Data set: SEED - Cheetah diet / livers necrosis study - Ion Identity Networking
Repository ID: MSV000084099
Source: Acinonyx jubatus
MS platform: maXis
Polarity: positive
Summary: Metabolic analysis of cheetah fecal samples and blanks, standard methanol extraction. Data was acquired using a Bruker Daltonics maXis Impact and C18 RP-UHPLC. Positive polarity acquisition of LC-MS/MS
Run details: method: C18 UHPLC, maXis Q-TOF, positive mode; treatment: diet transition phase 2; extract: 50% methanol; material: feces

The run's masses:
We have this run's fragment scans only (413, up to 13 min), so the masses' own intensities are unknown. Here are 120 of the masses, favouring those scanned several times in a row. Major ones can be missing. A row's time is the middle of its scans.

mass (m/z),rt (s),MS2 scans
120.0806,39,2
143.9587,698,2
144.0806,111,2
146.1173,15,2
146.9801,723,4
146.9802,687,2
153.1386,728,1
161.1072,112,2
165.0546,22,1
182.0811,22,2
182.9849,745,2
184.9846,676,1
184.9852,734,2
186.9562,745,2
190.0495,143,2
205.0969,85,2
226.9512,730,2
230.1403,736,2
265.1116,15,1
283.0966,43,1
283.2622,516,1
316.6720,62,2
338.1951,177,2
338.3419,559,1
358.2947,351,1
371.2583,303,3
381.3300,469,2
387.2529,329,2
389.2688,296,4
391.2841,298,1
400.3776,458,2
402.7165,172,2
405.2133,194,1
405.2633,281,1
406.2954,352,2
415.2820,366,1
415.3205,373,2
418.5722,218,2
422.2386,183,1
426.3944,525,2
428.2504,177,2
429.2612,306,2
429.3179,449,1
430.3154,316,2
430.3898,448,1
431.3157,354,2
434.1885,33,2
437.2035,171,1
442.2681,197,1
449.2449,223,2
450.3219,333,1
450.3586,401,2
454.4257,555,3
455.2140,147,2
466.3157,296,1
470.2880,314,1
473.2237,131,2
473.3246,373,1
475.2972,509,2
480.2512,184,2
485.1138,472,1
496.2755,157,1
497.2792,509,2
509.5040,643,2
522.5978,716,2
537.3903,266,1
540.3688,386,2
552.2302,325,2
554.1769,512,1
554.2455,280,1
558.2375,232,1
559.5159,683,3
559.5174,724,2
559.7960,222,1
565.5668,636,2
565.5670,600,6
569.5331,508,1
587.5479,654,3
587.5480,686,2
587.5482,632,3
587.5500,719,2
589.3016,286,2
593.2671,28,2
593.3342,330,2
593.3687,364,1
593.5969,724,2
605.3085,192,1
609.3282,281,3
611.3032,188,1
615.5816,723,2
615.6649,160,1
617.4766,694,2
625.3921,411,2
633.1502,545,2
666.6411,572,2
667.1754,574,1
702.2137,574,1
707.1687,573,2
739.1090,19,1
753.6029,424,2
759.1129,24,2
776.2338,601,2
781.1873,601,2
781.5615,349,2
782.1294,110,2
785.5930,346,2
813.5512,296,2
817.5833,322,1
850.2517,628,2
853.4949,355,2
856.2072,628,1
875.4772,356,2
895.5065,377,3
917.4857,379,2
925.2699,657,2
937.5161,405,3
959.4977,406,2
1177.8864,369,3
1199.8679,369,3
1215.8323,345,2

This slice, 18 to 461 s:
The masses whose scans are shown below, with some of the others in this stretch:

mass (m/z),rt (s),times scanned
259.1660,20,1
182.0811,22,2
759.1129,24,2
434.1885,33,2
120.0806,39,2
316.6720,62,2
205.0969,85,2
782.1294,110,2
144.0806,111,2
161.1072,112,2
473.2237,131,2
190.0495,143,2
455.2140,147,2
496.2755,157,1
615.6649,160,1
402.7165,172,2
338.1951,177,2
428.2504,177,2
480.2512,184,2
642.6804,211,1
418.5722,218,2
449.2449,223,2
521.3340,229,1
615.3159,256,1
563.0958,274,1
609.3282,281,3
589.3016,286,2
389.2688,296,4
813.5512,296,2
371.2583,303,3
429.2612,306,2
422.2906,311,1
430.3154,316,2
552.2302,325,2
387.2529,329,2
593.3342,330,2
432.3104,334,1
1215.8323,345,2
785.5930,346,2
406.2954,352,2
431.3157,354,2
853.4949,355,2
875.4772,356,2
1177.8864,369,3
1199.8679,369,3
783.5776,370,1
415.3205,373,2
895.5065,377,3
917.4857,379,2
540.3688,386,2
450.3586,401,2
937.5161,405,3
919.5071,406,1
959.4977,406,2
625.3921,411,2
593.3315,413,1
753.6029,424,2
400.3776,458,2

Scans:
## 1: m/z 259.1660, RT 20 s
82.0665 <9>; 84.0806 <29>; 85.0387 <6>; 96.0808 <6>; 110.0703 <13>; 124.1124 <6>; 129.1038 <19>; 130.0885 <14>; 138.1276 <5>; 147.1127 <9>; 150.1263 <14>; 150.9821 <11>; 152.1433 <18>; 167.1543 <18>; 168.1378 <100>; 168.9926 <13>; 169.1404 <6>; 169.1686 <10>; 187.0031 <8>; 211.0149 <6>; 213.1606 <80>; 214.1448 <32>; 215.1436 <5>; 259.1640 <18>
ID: Best ion formula, uncertain: C12H23N2O4+. A better scan would help confirm this.

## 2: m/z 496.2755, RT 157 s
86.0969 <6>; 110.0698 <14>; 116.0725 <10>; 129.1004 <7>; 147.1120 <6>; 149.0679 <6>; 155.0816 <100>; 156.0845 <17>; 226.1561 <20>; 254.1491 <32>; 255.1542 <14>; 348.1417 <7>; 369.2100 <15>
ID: Fragments with one fitting formula: 155.0816 C7H11N2O2+, 86.0969 C5H12N+.

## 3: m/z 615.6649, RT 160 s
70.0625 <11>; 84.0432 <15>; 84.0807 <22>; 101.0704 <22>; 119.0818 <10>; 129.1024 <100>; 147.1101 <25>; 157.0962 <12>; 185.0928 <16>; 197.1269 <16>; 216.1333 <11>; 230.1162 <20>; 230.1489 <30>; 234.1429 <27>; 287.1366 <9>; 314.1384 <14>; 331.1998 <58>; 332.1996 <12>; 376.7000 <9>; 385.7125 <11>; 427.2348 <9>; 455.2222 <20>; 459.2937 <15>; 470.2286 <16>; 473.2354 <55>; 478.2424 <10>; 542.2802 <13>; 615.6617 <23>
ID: Fragments with one fitting formula: 129.1024 C6H13N2O+, 119.0818 C4H11N2O2+, 101.0704 C4H9N2O+, 84.0807 C5H10N+.

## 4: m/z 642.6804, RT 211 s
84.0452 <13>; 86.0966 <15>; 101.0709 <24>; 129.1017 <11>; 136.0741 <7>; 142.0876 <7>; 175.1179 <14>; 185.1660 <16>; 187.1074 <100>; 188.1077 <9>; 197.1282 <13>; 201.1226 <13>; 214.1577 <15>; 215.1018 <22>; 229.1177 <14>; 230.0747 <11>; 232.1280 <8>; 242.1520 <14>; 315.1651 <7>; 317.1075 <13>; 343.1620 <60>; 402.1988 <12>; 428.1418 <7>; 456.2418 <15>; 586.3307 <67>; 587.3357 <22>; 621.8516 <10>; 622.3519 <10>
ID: Fragments with one fitting formula: 129.1017 C6H13N2O+, 101.0709 C4H9N2O+, 86.0966 C5H12N+.

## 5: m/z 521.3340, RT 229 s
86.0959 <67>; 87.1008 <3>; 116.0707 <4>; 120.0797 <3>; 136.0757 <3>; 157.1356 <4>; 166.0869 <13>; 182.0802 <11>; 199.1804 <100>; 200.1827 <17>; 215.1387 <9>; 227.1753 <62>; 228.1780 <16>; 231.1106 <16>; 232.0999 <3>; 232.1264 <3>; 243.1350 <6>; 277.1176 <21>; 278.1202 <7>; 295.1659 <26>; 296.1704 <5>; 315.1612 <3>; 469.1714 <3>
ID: Likely formula C27H44N4O6 ([M+H]+, ion C27H45N4O6+). A better scan would help confirm this. Estimated probability 0.90.
Peak formulas, by exact mass:
  86.0959 = C5H12N+
  166.0869 = C9H12NO2+
  182.0802 = C9H12NO3+
  199.1804 = C11H23N2O+
  215.1387 = C10H19N2O3+
  227.1753 = C12H23N2O2+
  277.1176 = C14H17N2O4+
  295.1659 = C15H23N2O4+

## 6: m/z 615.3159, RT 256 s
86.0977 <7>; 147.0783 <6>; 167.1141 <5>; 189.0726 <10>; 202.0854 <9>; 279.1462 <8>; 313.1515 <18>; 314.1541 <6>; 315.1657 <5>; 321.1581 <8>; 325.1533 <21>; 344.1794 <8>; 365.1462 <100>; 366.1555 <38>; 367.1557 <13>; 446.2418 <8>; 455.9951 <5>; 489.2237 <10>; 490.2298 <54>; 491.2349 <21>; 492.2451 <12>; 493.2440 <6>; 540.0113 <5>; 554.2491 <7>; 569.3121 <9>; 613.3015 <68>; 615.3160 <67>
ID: [M+Na]+ of C33H44N4O6; best candidate, uncertain: Urobilinogen, CCC1=C(C)C(Cc2[nH]c(Cc3[nH]c(CC4NC(=O)C(C)=C4CC)c(C)c3CCC(=O)O)c(CCC(=O)O)c2C)NC1=O. Estimated probability 0.60. Class: Tetrapyrroles and derivatives.
Peak formulas, by exact mass:
  147.0783 = C8H12NaO+
  167.1141 = C4H15N4O3+
  189.0726 = C6H14NaO5+
  202.0854 = C12H12NO2+
  279.1462 = C16H20N2NaO+
  315.1657 = C13H23N4O5+
  321.1581 = C18H22N2NaO2+
  325.1533 = C19H21N2O3+
  344.1794 = C13H27N3NaO6+
  366.1555 = C19H23N2NaO4+•
  489.2237 = C28H34NaO6+
  490.2298 = C26H33N3NaO5+
  492.2451 = C26H35N3NaO5+
  615.3160 = precursor
Ranked candidates for C33H44N4O6 [M+Na]+:
  Urobilinogen, CCC1=C(C)C(Cc2[nH]c(Cc3[nH]c(CC4NC(=O)C(C)=C4CC)c(C)c3CCC(=O)O)c(CCC(=O)O)c2C)NC1=O: 0.60
  CCC1=C(C)C(Cc2[nH]c(Cc3[nH]c(CC4NC(=O)C(CC)=C4C)c(C)c3CCC(=O)O)c(CCC(=O)O)c2C)NC1=O: 0.05
  not listed: 0.35

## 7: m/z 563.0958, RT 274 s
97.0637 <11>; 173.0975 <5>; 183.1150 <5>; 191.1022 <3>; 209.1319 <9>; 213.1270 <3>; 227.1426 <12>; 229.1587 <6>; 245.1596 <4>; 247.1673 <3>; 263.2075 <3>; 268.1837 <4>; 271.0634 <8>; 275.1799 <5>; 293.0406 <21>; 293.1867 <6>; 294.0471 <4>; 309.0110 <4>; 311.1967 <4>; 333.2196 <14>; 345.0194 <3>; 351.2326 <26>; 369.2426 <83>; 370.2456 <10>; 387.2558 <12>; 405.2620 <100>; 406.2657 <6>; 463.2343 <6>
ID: The ion is C30H20NaO10+. A better scan would help confirm this. Some main peaks are unassigned, so the spectrum may be mixed.

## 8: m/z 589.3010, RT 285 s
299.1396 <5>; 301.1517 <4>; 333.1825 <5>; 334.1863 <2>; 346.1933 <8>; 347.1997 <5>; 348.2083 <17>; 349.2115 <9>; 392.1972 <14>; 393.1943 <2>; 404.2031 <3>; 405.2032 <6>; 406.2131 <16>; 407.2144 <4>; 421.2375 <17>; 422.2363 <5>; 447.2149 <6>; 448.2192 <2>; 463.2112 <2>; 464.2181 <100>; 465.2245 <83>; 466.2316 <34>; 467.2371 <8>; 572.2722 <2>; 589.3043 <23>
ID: Likely formula C33H40N4O6 ([M+H]+, ion C33H41N4O6+). Estimated probability 0.87. Class: Tetrapyrroles and derivatives.
Peak formulas, by exact mass:
  299.1396 = C17H19N2O3+
  347.1997 = C24H27O2+
  348.2083 = C24H28O2+•
  349.2115 = C19H29N2O4+
  392.1972 = C23H26N3O3+
  406.2131 = C24H28N3O3+
  464.2181 = C26H30N3O5+
  465.2245 = C26H31N3O5+•
  466.2316 = C26H32N3O5+
  589.3043 = precursor
Ranked candidates for C33H40N4O6 [M+H]+:
  CC=C1C(=CC2=NC(=Cc3[nH]c(CC4NC(=O)C(CC)=C4C)c(C)c3CCC(=O)O)C(CCC(=O)O)=C2C)NC(=O)C1C (in silico): 0.13
  not listed: 0.87

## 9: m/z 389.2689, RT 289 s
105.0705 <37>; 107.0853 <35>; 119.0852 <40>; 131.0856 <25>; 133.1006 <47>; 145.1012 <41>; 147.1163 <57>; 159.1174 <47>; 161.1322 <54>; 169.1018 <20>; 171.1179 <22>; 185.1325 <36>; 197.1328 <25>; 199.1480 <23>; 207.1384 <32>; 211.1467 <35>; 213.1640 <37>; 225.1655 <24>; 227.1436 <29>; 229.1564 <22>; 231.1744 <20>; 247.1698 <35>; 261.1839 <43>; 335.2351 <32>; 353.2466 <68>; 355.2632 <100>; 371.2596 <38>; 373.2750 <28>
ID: The ion is C24H37O4+. Estimated probability 1.00. Class: Steroids and steroid derivatives.
Peak formulas, by exact mass:
  105.0705 = C8H9+
  107.0853 = C8H11+
  119.0852 = C9H11+
  131.0856 = C10H11+
  133.1006 = C10H13+
  145.1012 = C11H13+
  147.1163 = C11H15+
  159.1174 = C12H15+
  161.1322 = C12H17+
  169.1018 = C13H13+
  185.1325 = C14H17+
  197.1328 = C15H17+
  199.1480 = C15H19+
  207.1384 = C13H19O2+
  213.1640 = C16H21+
  227.1436 = C16H19O+
  231.1744 = C16H23O+
  247.1698 = C16H23O2+
  261.1839 = C17H25O2+
  353.2466 = C24H33O2+

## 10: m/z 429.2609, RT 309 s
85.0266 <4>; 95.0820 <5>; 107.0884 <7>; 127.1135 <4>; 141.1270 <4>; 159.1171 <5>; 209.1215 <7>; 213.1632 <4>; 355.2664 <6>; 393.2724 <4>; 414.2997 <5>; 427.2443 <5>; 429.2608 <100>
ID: Best ion formula, uncertain: C24H38NaO5+. A better scan would help confirm this.

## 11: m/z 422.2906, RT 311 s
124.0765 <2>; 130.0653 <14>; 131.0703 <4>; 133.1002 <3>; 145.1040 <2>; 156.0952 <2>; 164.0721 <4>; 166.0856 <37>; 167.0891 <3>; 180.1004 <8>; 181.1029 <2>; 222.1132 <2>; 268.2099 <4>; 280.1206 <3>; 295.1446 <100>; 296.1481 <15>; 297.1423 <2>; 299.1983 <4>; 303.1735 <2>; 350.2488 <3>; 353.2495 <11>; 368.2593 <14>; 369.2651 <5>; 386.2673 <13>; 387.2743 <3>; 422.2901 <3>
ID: Best ion formula, uncertain: C24H40NO5+. Another ion of the same compound would help confirm this.

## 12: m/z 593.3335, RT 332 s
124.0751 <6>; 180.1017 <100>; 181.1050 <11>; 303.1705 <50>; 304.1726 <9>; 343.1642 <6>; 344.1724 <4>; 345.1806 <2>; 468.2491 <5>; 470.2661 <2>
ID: [M+H]+ of C33H44N4O6; best candidate, uncertain: Urobilinogen, CCC1=C(C)C(Cc2[nH]c(Cc3[nH]c(CC4NC(=O)C(C)=C4CC)c(C)c3CCC(=O)O)c(CCC(=O)O)c2C)NC1=O. Estimated probability 0.65. Class: Tetrapyrroles and derivatives.
Peak formulas, by exact mass:
  124.0751 = C7H10NO+
  180.1017 = C10H14NO2+
  303.1705 = C17H23N2O3+
  343.1642 = C19H23N2O4+
  468.2491 = C26H34N3O5+
Ranked candidates for C33H44N4O6 [M+H]+:
  Urobilinogen, CCC1=C(C)C(Cc2[nH]c(Cc3[nH]c(CC4NC(=O)C(C)=C4CC)c(C)c3CCC(=O)O)c(CCC(=O)O)c2C)NC1=O: 0.65
  CCC1=C(C)C(Cc2[nH]c(Cc3[nH]c(CC4NC(=O)C(CC)=C4C)c(C)c3CCC(=O)O)c(CCC(=O)O)c2C)NC1=O: 0.06
  not listed: 0.29

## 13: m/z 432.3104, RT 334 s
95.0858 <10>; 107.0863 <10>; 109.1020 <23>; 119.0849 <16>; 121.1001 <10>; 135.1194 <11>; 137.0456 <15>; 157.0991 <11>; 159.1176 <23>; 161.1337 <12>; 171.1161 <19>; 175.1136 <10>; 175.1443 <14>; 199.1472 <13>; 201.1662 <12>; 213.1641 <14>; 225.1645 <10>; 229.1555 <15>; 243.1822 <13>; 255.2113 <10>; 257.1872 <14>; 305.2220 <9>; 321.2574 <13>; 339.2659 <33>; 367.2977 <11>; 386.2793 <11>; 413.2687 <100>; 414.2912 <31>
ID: The ion is C26H42NO4+.

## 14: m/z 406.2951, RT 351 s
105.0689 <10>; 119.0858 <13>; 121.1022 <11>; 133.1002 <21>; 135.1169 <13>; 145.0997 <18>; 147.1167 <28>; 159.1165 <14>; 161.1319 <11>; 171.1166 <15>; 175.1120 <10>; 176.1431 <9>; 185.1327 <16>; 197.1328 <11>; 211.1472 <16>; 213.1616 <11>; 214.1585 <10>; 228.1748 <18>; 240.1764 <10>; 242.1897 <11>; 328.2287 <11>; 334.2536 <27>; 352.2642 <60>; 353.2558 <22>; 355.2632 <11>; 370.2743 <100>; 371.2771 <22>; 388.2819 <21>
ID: Level 3: related to the [M+H]+ ion of 3-Dehydrocholic acid, CC(CCC(=O)O)C1CCC2C3C(O)CC4CC(=O)CCC4(C)C3CC(O)C12C, with +HN -O (-0.9840 Da). Ion C24H40NO4+, neutral C24H39NO4. The link is tentative.
Peak formulas, by exact mass:
  105.0689 = C8H9+
  119.0858 = C9H11+
  133.1002 = C10H13+
  147.1167 = C11H15+
  159.1165 = C12H15+
  161.1319 = C12H17+
  171.1166 = C13H15+
  175.1120 = C12H15O+
  176.1431 = C12H18N+
  185.1327 = C14H17+
  197.1328 = C15H17+
  211.1472 = C16H19+
  228.1748 = C16H22N+
  242.1897 = C17H24N+
  334.2536 = C24H32N+
  352.2642 = C24H34NO+
  370.2743 = C24H36NO2+

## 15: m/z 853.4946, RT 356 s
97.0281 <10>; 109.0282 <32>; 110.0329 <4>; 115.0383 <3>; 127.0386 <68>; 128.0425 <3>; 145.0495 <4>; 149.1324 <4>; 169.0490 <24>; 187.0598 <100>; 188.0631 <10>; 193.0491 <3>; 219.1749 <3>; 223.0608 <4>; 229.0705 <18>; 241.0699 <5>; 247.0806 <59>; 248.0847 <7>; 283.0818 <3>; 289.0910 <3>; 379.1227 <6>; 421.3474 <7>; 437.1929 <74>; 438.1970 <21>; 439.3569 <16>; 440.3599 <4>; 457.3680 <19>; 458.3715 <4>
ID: Likely formula C45H72O15 ([M+H]+, ion C45H73O15+). Estimated probability 0.94.
Peak formulas, by exact mass:
  97.0281 = C5H5O2+
  109.0282 = C6H5O2+
  127.0386 = C6H7O3+
  169.0490 = C8H9O4+
  187.0598 = C8H11O5+
  229.0705 = C10H13O6+
  241.0699 = C11H13O6+
  247.0806 = C10H15O7+
  379.1227 = C15H23O11+
  421.3474 = C30H45O+
  439.3569 = C30H47O2+
  457.3680 = C30H49O3+

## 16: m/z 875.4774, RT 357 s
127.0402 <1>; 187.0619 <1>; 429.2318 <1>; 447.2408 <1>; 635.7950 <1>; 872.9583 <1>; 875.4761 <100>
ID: Elutes with scan 15, and the two masses fit one molecule, C45H72O15, as [M+H]+ there and [M+Na]+ here. So this ion is probably C45H72NaO15+.

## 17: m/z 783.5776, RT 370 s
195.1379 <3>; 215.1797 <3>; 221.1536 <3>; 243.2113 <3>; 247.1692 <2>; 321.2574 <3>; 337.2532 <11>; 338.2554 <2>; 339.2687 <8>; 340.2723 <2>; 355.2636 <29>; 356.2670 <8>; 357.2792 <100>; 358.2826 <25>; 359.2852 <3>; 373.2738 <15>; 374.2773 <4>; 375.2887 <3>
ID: Tentatively CC(CCC(=O)O)C1CCC2C3C(O)CC4CC(OC(=O)CCC(C)C5CCC6C7C(O)CC8CC(O)CCC8(C)C7CC(O)C56C)CCC4(C)C3CCC12C or a related isomer (C48H78O8, [M+H]+). Estimated probability 0.52.
Peak formulas, by exact mass:
  337.2532 = C24H33O+
  339.2687 = C24H35O+
  355.2636 = C24H35O2+
  357.2792 = C24H37O2+
  373.2738 = C24H37O3+
Ranked candidates for C48H78O8 [M+H]+:
  CC(CCC(=O)O)C1CCC2C3C(O)CC4CC(OC(=O)CCC(C)C5CCC6C7C(O)CC8CC(O)CCC8(C)C7CC(O)C56C)CCC4(C)C3CCC12C: 0.38
  CC(CCC(=O)OC1CCC2(C)C(C1)CC(O)C1C2CC(O)C2(C)C(C(C)CCC(=O)O)CCC12)C1CCC2C3CCC4CC(O)CCC4(C)C3CC(O)C12C: 0.10
  CC(CCC(=O)OC1CCC2(C)C(C1)CC(O)C1C2CC(O)C2(C)C(C(C)CCC(=O)O)CCC12)C1CCC2C3C(O)CC4CC(O)CCC4(C)C3CCC12C: 0.07
  not listed: 0.45

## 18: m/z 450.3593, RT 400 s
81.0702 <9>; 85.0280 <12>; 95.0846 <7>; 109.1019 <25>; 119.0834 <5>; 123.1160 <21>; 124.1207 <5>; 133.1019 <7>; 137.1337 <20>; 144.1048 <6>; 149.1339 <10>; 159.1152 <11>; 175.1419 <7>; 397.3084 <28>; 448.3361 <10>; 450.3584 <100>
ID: The ion is C27H48NO4+. A better scan would help confirm this. Estimated probability 0.95.
Peak formulas, by exact mass:
  81.0702 = C6H9+
  85.0280 = C4H5O2+
  95.0846 = C7H11+
  109.1019 = C8H13+
  123.1160 = C9H15+
  133.1019 = C10H13+
  397.3084 = C27H41O2+
  450.3584 = precursor

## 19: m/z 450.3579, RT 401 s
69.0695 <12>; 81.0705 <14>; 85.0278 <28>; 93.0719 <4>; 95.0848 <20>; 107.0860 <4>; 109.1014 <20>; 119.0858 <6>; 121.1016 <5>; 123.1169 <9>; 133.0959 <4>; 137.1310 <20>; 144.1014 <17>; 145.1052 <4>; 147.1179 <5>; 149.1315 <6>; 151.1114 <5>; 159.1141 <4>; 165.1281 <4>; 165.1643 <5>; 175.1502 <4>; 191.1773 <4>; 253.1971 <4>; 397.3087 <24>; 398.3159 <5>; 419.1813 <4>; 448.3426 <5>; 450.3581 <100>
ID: The ion is C27H48NO4+. Estimated probability 1.00. Class: Prenol lipids.
Peak formulas, by exact mass:
  69.0695 = C5H9+
  81.0705 = C6H9+
  85.0278 = C4H5O2+
  95.0848 = C7H11+
  107.0860 = C8H11+
  109.1014 = C8H13+
  119.0858 = C9H11+
  121.1016 = C9H13+
  123.1169 = C9H15+
  144.1014 = C7H14NO2+
  149.1315 = C11H17+
  151.1114 = C10H15O+
  165.1281 = C11H17O+
  165.1643 = C12H21+
  397.3087 = C27H41O2+
  450.3581 = precursor

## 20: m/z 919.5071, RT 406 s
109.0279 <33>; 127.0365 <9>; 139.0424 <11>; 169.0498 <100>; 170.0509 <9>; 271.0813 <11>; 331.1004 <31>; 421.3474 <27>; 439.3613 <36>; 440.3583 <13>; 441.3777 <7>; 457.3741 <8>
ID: The ion is C49H75O16+. Estimated probability 0.96.
Peak formulas, by exact mass:
  109.0279 = C6H5O2+
  169.0498 = C8H9O4+
  271.0813 = C12H15O7+
  421.3474 = C30H45O+

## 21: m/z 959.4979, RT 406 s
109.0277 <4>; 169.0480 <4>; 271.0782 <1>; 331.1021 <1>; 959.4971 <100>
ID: Best ion formula, uncertain: C49H76NaO17+. A better scan would help confirm this. Estimated probability 0.77.
Peak formulas, by exact mass:
  109.0277 = C6H5O2+
  271.0782 = C10H16NaO7+
  331.1021 = C14H19O9+
  959.4971 = precursor

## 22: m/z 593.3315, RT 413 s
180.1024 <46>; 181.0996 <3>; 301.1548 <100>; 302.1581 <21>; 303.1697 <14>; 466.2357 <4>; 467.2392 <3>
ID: Likely formula C33H44N4O6 ([M+H]+, ion C33H45N4O6+). Estimated probability 0.99.
Peak formulas, by exact mass:
  180.1024 = C10H14NO2+
  301.1548 = C17H21N2O3+
  303.1697 = C17H23N2O3+
  466.2357 = C31H32NO3+
Ranked candidates for C33H44N4O6 [M+H]+:
  Urobilinogen, CCC1=C(C)C(Cc2[nH]c(Cc3[nH]c(CC4NC(=O)C(C)=C4CC)c(C)c3CCC(=O)O)c(CCC(=O)O)c2C)NC1=O: 0.45
  not listed: 0.55

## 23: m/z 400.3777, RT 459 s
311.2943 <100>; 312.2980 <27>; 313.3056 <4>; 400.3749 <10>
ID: Tentatively 2-hydroxyethyl-dimethyl-(2-octadecanoyloxyethyl)azanium, CCCCCCCCCCCCCCCCCC(=O)OCC[N+](C)(C)CCO or a related isomer (C24H50NO3, [M]+). Estimated probability 0.59.
Peak formulas, by exact mass:
  311.2943 = C20H39O2+
  400.3749 = precursor

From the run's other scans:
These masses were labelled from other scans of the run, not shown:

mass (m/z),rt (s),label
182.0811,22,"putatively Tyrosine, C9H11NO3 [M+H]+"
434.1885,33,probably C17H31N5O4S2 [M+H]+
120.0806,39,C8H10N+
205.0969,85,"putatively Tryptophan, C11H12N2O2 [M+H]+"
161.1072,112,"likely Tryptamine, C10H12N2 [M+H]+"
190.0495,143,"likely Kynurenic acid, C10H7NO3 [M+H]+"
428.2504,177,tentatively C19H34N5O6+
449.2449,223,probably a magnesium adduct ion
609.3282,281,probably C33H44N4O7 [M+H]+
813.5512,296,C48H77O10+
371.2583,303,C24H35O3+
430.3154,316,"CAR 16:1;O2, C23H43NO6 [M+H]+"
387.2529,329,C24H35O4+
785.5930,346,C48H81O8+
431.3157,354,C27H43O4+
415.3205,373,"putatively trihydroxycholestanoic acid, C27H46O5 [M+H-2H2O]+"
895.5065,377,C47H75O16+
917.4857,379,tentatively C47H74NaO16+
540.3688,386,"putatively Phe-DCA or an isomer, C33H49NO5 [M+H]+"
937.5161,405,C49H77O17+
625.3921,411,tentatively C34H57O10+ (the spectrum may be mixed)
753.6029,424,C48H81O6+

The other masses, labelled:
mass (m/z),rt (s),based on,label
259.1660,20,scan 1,tentatively C12H23N2O4+
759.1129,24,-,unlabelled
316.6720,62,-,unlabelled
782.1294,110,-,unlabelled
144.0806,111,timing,probably [M+H-NH3]+ of the molecule that gives 161.1072 (likely Tryptamine)
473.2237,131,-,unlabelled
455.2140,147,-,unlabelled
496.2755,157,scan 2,unlabelled
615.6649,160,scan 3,unlabelled
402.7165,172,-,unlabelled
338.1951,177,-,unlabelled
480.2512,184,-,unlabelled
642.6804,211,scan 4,unlabelled
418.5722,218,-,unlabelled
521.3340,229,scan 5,probably C27H44N4O6 [M+H]+
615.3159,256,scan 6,"tentatively Urobilinogen, C33H44N4O6 [M+Na]+"
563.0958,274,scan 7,probably C30H20NaO10+ (the spectrum may be mixed)
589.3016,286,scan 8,probably C33H40N4O6 [M+H]+
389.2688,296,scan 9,C24H37O4+
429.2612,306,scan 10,tentatively C24H38NaO5+
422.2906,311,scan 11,tentatively C24H40NO5+
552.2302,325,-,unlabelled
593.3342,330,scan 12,"tentatively Urobilinogen, C33H44N4O6 [M+H]+"
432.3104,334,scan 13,probably C26H42NO4+
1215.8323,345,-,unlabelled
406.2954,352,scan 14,probably C24H39NO4 [M+H]+
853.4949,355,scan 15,probably C45H72O15 [M+H]+
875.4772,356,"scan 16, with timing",probably [M+Na]+ of the molecule that gives 853.4949 (C45H72O15)
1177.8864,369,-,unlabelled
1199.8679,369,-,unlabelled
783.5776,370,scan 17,"tentatively CC(CCC(=O)O)C1CCC2C3C(O)CC4CC(OC(=O)CCC(C)C5CCC6C7C(O)CC8CC(O)CCC8(C)C7CC(O)C56C)CCC4(C)C3CCC12C or an isomer, C48H78O8 [M+H]+"
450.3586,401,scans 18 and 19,probably C27H48NO4+
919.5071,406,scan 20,C49H75O16+
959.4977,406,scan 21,tentatively C49H76NaO17+
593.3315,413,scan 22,probably C33H44N4O6 [M+H]+
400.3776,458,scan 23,"tentatively 2-hydroxyethyl-dimethyl-(2-octadecanoyloxyethyl)azanium or an isomer, C24H50NO3 [M]+, usually a lab contaminant"

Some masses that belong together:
- At 112 s, 2 masses probably come from one molecule, likely Tryptamine (C10H12N2): 161.1072 [M+H]+ and 144.0806 [M+H-NH3]+.
- At 355 s, 2 masses probably come from one molecule, C45H72O15: 853.4949 [M+H]+ and 875.4772 [M+Na]+.